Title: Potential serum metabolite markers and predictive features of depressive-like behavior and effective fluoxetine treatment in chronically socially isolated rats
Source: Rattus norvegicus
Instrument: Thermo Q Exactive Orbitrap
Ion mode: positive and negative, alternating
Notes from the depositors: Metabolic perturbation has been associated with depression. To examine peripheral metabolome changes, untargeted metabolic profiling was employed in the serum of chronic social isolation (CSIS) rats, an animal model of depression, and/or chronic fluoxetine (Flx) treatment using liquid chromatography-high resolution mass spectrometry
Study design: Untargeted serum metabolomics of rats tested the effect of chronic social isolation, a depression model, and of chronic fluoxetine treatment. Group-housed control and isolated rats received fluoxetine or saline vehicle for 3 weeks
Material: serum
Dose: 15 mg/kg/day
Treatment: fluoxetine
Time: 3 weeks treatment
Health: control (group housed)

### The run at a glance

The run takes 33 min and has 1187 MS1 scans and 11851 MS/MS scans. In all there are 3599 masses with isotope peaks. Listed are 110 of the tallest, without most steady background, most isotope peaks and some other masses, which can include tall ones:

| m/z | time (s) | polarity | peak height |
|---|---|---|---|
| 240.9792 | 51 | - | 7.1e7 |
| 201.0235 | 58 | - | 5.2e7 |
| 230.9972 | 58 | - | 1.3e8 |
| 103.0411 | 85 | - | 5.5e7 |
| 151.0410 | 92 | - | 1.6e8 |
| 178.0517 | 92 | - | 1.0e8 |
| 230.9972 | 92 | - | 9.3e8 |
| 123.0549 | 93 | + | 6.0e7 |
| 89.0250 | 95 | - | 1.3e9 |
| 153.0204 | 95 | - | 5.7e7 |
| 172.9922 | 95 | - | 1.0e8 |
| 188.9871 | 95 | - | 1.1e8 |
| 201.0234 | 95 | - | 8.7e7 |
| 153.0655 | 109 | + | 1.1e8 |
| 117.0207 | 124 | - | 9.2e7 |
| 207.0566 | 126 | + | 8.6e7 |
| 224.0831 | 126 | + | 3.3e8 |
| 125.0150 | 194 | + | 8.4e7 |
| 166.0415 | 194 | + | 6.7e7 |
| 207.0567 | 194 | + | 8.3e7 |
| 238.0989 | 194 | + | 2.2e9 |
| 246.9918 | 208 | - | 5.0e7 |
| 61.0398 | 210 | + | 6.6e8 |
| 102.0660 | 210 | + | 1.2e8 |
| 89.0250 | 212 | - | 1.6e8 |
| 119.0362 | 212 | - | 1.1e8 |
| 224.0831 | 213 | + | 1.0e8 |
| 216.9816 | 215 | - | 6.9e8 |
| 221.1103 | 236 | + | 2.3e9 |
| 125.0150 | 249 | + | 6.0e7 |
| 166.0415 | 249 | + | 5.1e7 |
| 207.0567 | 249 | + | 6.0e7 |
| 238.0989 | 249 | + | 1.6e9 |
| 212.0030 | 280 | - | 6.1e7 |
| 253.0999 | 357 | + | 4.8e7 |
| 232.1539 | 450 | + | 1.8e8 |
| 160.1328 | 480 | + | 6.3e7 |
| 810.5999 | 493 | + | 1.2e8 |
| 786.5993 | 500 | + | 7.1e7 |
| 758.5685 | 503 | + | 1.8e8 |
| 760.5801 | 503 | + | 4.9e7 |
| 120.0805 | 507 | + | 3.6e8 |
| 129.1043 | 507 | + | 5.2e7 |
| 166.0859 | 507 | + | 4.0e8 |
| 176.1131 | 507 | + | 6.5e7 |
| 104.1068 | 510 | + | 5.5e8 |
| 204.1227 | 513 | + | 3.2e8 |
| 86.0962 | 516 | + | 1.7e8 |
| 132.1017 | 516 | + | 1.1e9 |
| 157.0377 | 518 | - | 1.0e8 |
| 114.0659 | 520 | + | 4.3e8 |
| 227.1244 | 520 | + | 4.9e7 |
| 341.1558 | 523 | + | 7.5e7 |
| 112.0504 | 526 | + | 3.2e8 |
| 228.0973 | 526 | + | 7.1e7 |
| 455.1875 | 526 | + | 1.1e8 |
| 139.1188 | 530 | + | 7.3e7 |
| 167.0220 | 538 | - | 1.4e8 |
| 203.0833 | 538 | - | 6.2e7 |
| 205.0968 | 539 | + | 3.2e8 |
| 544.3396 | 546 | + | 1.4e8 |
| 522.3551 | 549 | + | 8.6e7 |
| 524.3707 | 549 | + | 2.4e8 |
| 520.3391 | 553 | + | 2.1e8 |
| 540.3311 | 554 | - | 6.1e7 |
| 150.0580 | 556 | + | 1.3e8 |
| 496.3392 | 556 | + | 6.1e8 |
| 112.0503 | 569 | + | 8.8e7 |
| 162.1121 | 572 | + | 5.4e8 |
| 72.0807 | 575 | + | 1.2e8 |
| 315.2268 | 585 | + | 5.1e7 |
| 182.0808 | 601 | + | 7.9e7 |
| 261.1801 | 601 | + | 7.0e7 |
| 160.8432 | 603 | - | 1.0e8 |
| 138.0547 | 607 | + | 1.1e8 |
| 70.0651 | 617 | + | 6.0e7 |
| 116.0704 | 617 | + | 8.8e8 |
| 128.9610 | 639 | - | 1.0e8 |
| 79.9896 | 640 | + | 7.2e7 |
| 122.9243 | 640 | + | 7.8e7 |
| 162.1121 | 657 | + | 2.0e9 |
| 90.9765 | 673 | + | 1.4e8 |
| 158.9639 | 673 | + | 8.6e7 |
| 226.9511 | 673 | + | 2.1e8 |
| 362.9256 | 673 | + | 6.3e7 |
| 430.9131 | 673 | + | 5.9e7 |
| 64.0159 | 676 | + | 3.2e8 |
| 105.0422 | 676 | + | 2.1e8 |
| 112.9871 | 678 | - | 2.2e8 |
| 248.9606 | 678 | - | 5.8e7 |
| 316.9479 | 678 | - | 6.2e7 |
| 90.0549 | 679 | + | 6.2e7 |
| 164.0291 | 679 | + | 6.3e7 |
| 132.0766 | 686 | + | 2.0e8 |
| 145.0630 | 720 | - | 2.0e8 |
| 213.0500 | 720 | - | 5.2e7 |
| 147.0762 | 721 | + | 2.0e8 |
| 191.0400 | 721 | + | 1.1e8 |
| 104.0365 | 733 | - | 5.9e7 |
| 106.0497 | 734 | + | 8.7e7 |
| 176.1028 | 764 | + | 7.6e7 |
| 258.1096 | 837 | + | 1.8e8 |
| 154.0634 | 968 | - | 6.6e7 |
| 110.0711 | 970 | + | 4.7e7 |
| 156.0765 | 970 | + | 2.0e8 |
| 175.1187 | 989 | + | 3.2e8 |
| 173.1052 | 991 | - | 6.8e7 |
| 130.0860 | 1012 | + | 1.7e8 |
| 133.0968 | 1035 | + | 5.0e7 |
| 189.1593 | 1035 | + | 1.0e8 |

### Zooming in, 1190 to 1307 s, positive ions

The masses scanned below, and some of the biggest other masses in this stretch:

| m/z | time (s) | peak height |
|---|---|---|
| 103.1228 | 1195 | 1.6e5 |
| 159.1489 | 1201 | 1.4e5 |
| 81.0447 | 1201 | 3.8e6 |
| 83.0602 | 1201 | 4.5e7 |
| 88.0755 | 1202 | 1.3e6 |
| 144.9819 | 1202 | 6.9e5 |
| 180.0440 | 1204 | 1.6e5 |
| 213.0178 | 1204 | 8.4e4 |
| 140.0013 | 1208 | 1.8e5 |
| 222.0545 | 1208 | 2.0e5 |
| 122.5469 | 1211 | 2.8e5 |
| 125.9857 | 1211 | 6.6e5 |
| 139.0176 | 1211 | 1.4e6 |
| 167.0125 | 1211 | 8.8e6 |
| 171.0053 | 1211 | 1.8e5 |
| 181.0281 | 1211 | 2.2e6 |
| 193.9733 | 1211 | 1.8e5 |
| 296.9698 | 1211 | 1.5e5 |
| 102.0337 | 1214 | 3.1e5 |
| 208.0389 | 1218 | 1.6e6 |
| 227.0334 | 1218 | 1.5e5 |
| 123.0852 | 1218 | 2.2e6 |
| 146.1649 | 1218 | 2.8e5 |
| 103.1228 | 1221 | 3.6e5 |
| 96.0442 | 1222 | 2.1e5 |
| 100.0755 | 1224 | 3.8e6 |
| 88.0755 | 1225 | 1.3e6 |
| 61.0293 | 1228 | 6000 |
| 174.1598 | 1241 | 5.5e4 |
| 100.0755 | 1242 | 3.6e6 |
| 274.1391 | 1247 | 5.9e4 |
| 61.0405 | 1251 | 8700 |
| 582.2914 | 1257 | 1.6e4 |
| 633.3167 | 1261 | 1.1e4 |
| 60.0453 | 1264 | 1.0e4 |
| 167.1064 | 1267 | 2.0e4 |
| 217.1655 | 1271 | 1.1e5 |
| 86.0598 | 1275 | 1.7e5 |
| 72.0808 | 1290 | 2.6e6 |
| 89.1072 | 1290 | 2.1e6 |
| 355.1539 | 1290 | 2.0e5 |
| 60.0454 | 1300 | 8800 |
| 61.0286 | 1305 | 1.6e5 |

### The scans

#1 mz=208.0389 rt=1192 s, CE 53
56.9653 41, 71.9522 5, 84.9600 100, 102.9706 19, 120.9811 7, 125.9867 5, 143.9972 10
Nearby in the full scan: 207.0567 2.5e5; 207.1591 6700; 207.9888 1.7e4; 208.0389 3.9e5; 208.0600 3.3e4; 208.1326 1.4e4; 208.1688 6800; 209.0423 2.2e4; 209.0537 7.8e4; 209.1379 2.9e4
Reads as inorganic or metal-containing ion. Estimated probability 0.80.

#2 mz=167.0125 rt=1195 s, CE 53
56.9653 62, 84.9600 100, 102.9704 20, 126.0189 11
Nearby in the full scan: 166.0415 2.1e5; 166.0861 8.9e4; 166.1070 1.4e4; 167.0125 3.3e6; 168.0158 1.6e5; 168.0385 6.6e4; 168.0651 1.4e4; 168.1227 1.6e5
Reads as inorganic or metal-containing ion. Estimated probability 0.65.

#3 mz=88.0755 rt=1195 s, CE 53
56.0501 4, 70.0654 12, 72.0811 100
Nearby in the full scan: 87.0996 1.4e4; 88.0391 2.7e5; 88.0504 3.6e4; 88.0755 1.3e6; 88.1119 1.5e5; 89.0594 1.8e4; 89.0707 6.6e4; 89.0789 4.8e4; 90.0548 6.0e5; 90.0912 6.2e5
Losses from the precursor: H2O to 70.0654. C4H10NO+; most likely C4H9NO as [M+H]+. No structure assigned.

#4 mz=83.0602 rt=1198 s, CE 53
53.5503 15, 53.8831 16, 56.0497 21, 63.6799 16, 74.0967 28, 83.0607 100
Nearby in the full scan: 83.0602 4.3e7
Losses from the precursor: HCN to 56.0497. C4H7N2+; most likely C4H6N2 as [M+H]+. No structure assigned.

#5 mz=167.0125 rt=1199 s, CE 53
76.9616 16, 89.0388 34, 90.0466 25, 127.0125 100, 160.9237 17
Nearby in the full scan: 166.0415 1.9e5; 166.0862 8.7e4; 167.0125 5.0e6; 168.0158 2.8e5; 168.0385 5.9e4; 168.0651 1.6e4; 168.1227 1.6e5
Likely calcium adduct ion: CaC5H7N2O2+. This scan alone may not settle the call. Estimated probability 0.74.

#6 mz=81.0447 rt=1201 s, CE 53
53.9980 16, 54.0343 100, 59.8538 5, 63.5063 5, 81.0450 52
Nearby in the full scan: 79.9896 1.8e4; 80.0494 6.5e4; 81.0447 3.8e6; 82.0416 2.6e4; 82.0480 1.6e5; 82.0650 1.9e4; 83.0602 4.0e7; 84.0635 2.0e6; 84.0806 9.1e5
Losses from the precursor: HCN to 54.0343. C4H5N2+; most likely C4H4N2 as [M+H]+. No structure assigned. Estimated probability 0.88.
Possible structures for C4H4N2 [M+H]+ (probability):
  0.29 Pyrimidine, c1cncnc1
  0.07 Pyridazine, c1ccnnc1
  0.07 Pyrazine, c1cnccn1
  0.57 something else

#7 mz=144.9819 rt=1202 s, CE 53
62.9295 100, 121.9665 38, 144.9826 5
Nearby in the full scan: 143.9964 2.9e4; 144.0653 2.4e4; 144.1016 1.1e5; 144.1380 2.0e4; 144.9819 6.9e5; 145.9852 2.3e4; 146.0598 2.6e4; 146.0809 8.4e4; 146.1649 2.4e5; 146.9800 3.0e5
Reads as inorganic or metal-containing ion. Estimated probability 0.80.

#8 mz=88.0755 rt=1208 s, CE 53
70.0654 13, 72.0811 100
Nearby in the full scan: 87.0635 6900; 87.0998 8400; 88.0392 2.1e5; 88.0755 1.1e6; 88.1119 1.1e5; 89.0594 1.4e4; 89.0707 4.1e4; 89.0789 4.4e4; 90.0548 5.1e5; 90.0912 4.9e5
Losses from the precursor: H2O to 70.0654. C4H10NO+; most likely C4H9NO as [M+H]+. No structure assigned.

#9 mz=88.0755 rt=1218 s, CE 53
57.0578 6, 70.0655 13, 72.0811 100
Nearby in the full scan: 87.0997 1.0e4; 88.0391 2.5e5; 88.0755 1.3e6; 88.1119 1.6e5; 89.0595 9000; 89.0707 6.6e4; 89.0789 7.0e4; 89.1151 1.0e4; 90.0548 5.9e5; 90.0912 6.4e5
Losses from the precursor: H2O to 70.0655. C4H10NO+; most likely C4H9NO as [M+H]+. No structure assigned.

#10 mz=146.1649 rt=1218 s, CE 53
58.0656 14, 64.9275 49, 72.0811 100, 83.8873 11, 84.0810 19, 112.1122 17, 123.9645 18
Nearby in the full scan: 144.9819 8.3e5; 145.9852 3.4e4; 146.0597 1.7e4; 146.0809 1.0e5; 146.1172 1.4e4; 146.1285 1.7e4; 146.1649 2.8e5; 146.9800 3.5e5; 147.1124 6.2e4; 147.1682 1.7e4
Peaks explained: 72.0811 C4H10N+, 58.0656 C3H8N+. [M+H]+ of C7H19N3, probably spermidine, NCCCCNCCCN. Estimated probability 0.80. Likely class: Organonitrogen compounds.
Possible structures for C7H19N3 [M+H]+ (probability):
  0.80 spermidine, NCCCCNCCCN
  0.20 something else

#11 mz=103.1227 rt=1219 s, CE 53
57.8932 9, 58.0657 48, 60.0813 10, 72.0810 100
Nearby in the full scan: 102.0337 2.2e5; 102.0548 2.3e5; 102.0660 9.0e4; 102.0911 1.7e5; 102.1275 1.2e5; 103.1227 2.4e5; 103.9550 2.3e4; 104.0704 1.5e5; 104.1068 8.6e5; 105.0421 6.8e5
Fragments: 72.0810 C4H10N+, 60.0813 C3H10N+, 58.0657 C3H8N+. C5H15N2+; most likely C5H14N2 as [M+H]+. No structure assigned. Estimated probability 0.98. Likely class: Organonitrogen compounds.

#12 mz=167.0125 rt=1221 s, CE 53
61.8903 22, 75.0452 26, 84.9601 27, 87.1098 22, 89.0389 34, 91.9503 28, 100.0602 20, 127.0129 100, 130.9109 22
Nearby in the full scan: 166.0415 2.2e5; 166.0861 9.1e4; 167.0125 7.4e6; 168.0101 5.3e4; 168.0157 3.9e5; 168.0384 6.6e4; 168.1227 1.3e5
Likely calcium adduct ion: CaC5H7N2O2+. This scan alone may not settle the call. Estimated probability 0.74.

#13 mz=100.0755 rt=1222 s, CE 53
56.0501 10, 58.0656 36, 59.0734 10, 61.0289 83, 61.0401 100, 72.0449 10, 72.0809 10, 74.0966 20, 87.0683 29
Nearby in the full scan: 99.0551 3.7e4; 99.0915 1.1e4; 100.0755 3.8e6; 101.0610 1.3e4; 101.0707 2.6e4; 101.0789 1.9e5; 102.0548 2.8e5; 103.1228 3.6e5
Losses from the precursor: C2H2O to 58.0656. Ion formula C5H10NO+; adduct and structure open. Some main peaks are unassigned, so the spectrum may be mixed.

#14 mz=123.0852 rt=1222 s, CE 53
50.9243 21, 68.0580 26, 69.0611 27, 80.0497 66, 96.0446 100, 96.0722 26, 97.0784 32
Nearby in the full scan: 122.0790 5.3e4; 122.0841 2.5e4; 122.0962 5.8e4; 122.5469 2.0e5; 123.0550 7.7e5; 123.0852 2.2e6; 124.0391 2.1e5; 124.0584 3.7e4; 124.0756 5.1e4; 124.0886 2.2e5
Formula: undetermined. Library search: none.

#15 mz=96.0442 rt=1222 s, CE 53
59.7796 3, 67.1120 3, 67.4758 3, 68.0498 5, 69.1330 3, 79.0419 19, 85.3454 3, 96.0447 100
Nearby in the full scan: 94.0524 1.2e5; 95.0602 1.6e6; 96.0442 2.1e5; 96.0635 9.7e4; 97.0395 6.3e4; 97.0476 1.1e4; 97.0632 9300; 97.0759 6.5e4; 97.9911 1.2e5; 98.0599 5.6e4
Losses from the precursor: CO to 68.0498. [M+H]+ of C5H5NO; best candidate, uncertain: Pyridine-N-oxide, [O-][n+]1ccccc1. Estimated probability 0.54.
Possible structures for C5H5NO [M+H]+ (probability):
  0.54 Pyridine-N-oxide, [O-][n+]1ccccc1
  0.10 N-cyclopenta-2,4-dien-1-ylidenehydroxylamine, ON=C1C=CC=C1
  0.36 something else

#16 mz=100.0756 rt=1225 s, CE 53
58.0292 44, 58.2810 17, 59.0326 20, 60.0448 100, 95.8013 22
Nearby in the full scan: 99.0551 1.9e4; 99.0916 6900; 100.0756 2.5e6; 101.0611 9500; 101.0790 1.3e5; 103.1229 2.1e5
Losses from the precursor: C3H6 to 58.0292. Fragments: 60.0448 C2H6NO+, 58.0292 C2H4NO+. Ion formula C5H10NO+; adduct and structure open. Estimated probability 1.00.

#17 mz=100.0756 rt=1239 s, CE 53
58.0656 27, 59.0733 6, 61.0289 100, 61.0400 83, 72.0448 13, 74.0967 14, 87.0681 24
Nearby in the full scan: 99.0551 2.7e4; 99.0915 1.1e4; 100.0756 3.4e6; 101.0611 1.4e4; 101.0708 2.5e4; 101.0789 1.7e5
Losses from the precursor: C2H4 to 72.0448, C2H2O to 58.0656. Ion formula C5H10NO+; adduct and structure open. Some main peaks are unassigned, so the spectrum may be mixed.

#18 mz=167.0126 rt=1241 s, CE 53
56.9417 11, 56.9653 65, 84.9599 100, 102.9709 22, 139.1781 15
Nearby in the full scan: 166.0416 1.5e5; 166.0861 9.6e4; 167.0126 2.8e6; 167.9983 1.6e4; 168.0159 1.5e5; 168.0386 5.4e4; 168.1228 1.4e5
Reads as inorganic or metal-containing ion. Estimated probability 0.65.

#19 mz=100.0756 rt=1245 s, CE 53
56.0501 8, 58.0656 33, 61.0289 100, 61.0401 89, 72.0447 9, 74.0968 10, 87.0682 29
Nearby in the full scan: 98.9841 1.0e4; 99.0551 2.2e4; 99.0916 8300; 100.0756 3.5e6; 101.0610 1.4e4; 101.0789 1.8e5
Losses from the precursor: C2H2O to 58.0656. Assigned ions: 72.0447 C3H6NO+, 58.0656 C3H8N+, 56.0501 C3H6N+. Ion formula C5H10NO+; adduct and structure open. Some main peaks are unassigned, so the spectrum may be mixed.

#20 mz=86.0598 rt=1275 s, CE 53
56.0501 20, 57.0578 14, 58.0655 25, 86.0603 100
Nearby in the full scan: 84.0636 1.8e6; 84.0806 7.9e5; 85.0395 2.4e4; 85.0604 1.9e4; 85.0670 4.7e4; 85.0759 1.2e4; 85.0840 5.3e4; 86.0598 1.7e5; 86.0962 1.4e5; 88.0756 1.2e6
Ion formula C4H8NO+; adduct and structure open. Estimated probability 1.00.

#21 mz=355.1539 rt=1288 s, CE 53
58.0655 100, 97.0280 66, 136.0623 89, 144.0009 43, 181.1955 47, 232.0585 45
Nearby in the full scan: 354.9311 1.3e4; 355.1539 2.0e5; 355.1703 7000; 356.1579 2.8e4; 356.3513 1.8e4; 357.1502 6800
Assigned product ions: 136.0623 C5H6N5+, 97.0280 C5H5O2+, 58.0655 C3H8N+. [M]+ of C14H23N6O3S; best candidate, uncertain: S-Adenosylmethioninamine, C[S+](CCCN)CC1OC(n2cnc3c(N)ncnc32)C(O)C1O. Estimated probability 0.51.
Possible structures for C14H23N6O3S [M]+ (probability):
  0.51 S-Adenosylmethioninamine, C[S+](CCCN)CC1OC(n2cnc3c(N)ncnc32)C(O)C1O
  0.49 something else

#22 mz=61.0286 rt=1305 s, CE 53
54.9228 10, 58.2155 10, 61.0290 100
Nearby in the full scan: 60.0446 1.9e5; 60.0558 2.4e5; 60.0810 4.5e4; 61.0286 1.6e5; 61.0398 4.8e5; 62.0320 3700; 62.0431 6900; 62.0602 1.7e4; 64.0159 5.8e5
Ion formula C2H5O2+; adduct and structure open. May be an in-source fragment. The spectrum may be mixed.

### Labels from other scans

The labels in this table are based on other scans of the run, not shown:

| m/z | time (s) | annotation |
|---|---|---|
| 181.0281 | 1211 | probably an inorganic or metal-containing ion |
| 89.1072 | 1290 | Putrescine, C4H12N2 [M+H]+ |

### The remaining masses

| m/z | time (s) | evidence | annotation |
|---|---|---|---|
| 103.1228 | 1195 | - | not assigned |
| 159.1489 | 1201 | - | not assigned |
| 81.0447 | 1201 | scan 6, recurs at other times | probably C4H4N2 [M+H]+ (perhaps background, or a peak's tail) |
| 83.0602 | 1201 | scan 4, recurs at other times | probably C4H6N2 [M+H]+ (perhaps background, or a peak's tail) |
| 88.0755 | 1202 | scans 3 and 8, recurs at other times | probably C4H9NO [M+H]+ (perhaps background, or a peak's tail) |
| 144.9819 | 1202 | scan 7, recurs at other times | probably an inorganic or metal-containing ion (perhaps background, or a peak's tail) |
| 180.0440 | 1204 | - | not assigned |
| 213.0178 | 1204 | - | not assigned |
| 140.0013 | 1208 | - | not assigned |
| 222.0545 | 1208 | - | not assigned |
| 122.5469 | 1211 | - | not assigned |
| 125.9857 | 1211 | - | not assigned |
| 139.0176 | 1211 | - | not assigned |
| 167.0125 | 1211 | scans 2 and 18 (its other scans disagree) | probably an inorganic or metal-containing ion |
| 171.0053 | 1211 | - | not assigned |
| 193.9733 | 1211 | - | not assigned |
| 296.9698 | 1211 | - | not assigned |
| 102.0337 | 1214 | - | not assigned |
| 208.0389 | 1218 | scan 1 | probably an inorganic or metal-containing ion |
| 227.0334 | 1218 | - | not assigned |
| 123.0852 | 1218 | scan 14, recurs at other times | not assigned (perhaps background, or a peak's tail) |
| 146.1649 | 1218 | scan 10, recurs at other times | likely spermidine, C7H19N3 [M+H]+ (perhaps background, or a peak's tail) |
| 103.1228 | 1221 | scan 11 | probably C5H14N2 [M+H]+ |
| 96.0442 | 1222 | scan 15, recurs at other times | tentatively Pyridine-N-oxide, C5H5NO [M+H]+ (perhaps background, or a peak's tail) |
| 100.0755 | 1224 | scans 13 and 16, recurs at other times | probably C5H10NO+ (the spectrum may be mixed) (perhaps background, or a peak's tail) |
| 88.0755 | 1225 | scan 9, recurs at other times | probably C4H9NO [M+H]+ (perhaps background, or a peak's tail) |
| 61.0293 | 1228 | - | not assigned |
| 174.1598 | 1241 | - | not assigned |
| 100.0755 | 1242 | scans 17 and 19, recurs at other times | probably C5H10NO+ (the spectrum may be mixed) (perhaps background, or a peak's tail) |
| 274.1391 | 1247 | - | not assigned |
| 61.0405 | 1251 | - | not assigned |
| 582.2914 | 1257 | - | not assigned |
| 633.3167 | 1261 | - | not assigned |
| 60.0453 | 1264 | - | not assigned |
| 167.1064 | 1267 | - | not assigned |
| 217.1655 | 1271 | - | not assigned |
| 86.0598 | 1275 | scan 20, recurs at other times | C4H8NO+ (perhaps background, or a peak's tail) |
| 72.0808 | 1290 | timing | probably [M+H-NH3]+ of the molecule that gives 89.1072 (Putrescine) |
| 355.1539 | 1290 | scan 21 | tentatively S-Adenosylmethioninamine, C14H23N6O3S [M]+ |
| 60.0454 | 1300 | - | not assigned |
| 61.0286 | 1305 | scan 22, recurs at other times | probably C2H5O2+ (the spectrum may be mixed) (perhaps background, or a peak's tail) |

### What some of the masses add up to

- At 1290 s, 2 masses probably come from one molecule, Putrescine (C4H12N2): 89.1072 [M+H]+ and 72.0808 [M+H-NH3]+.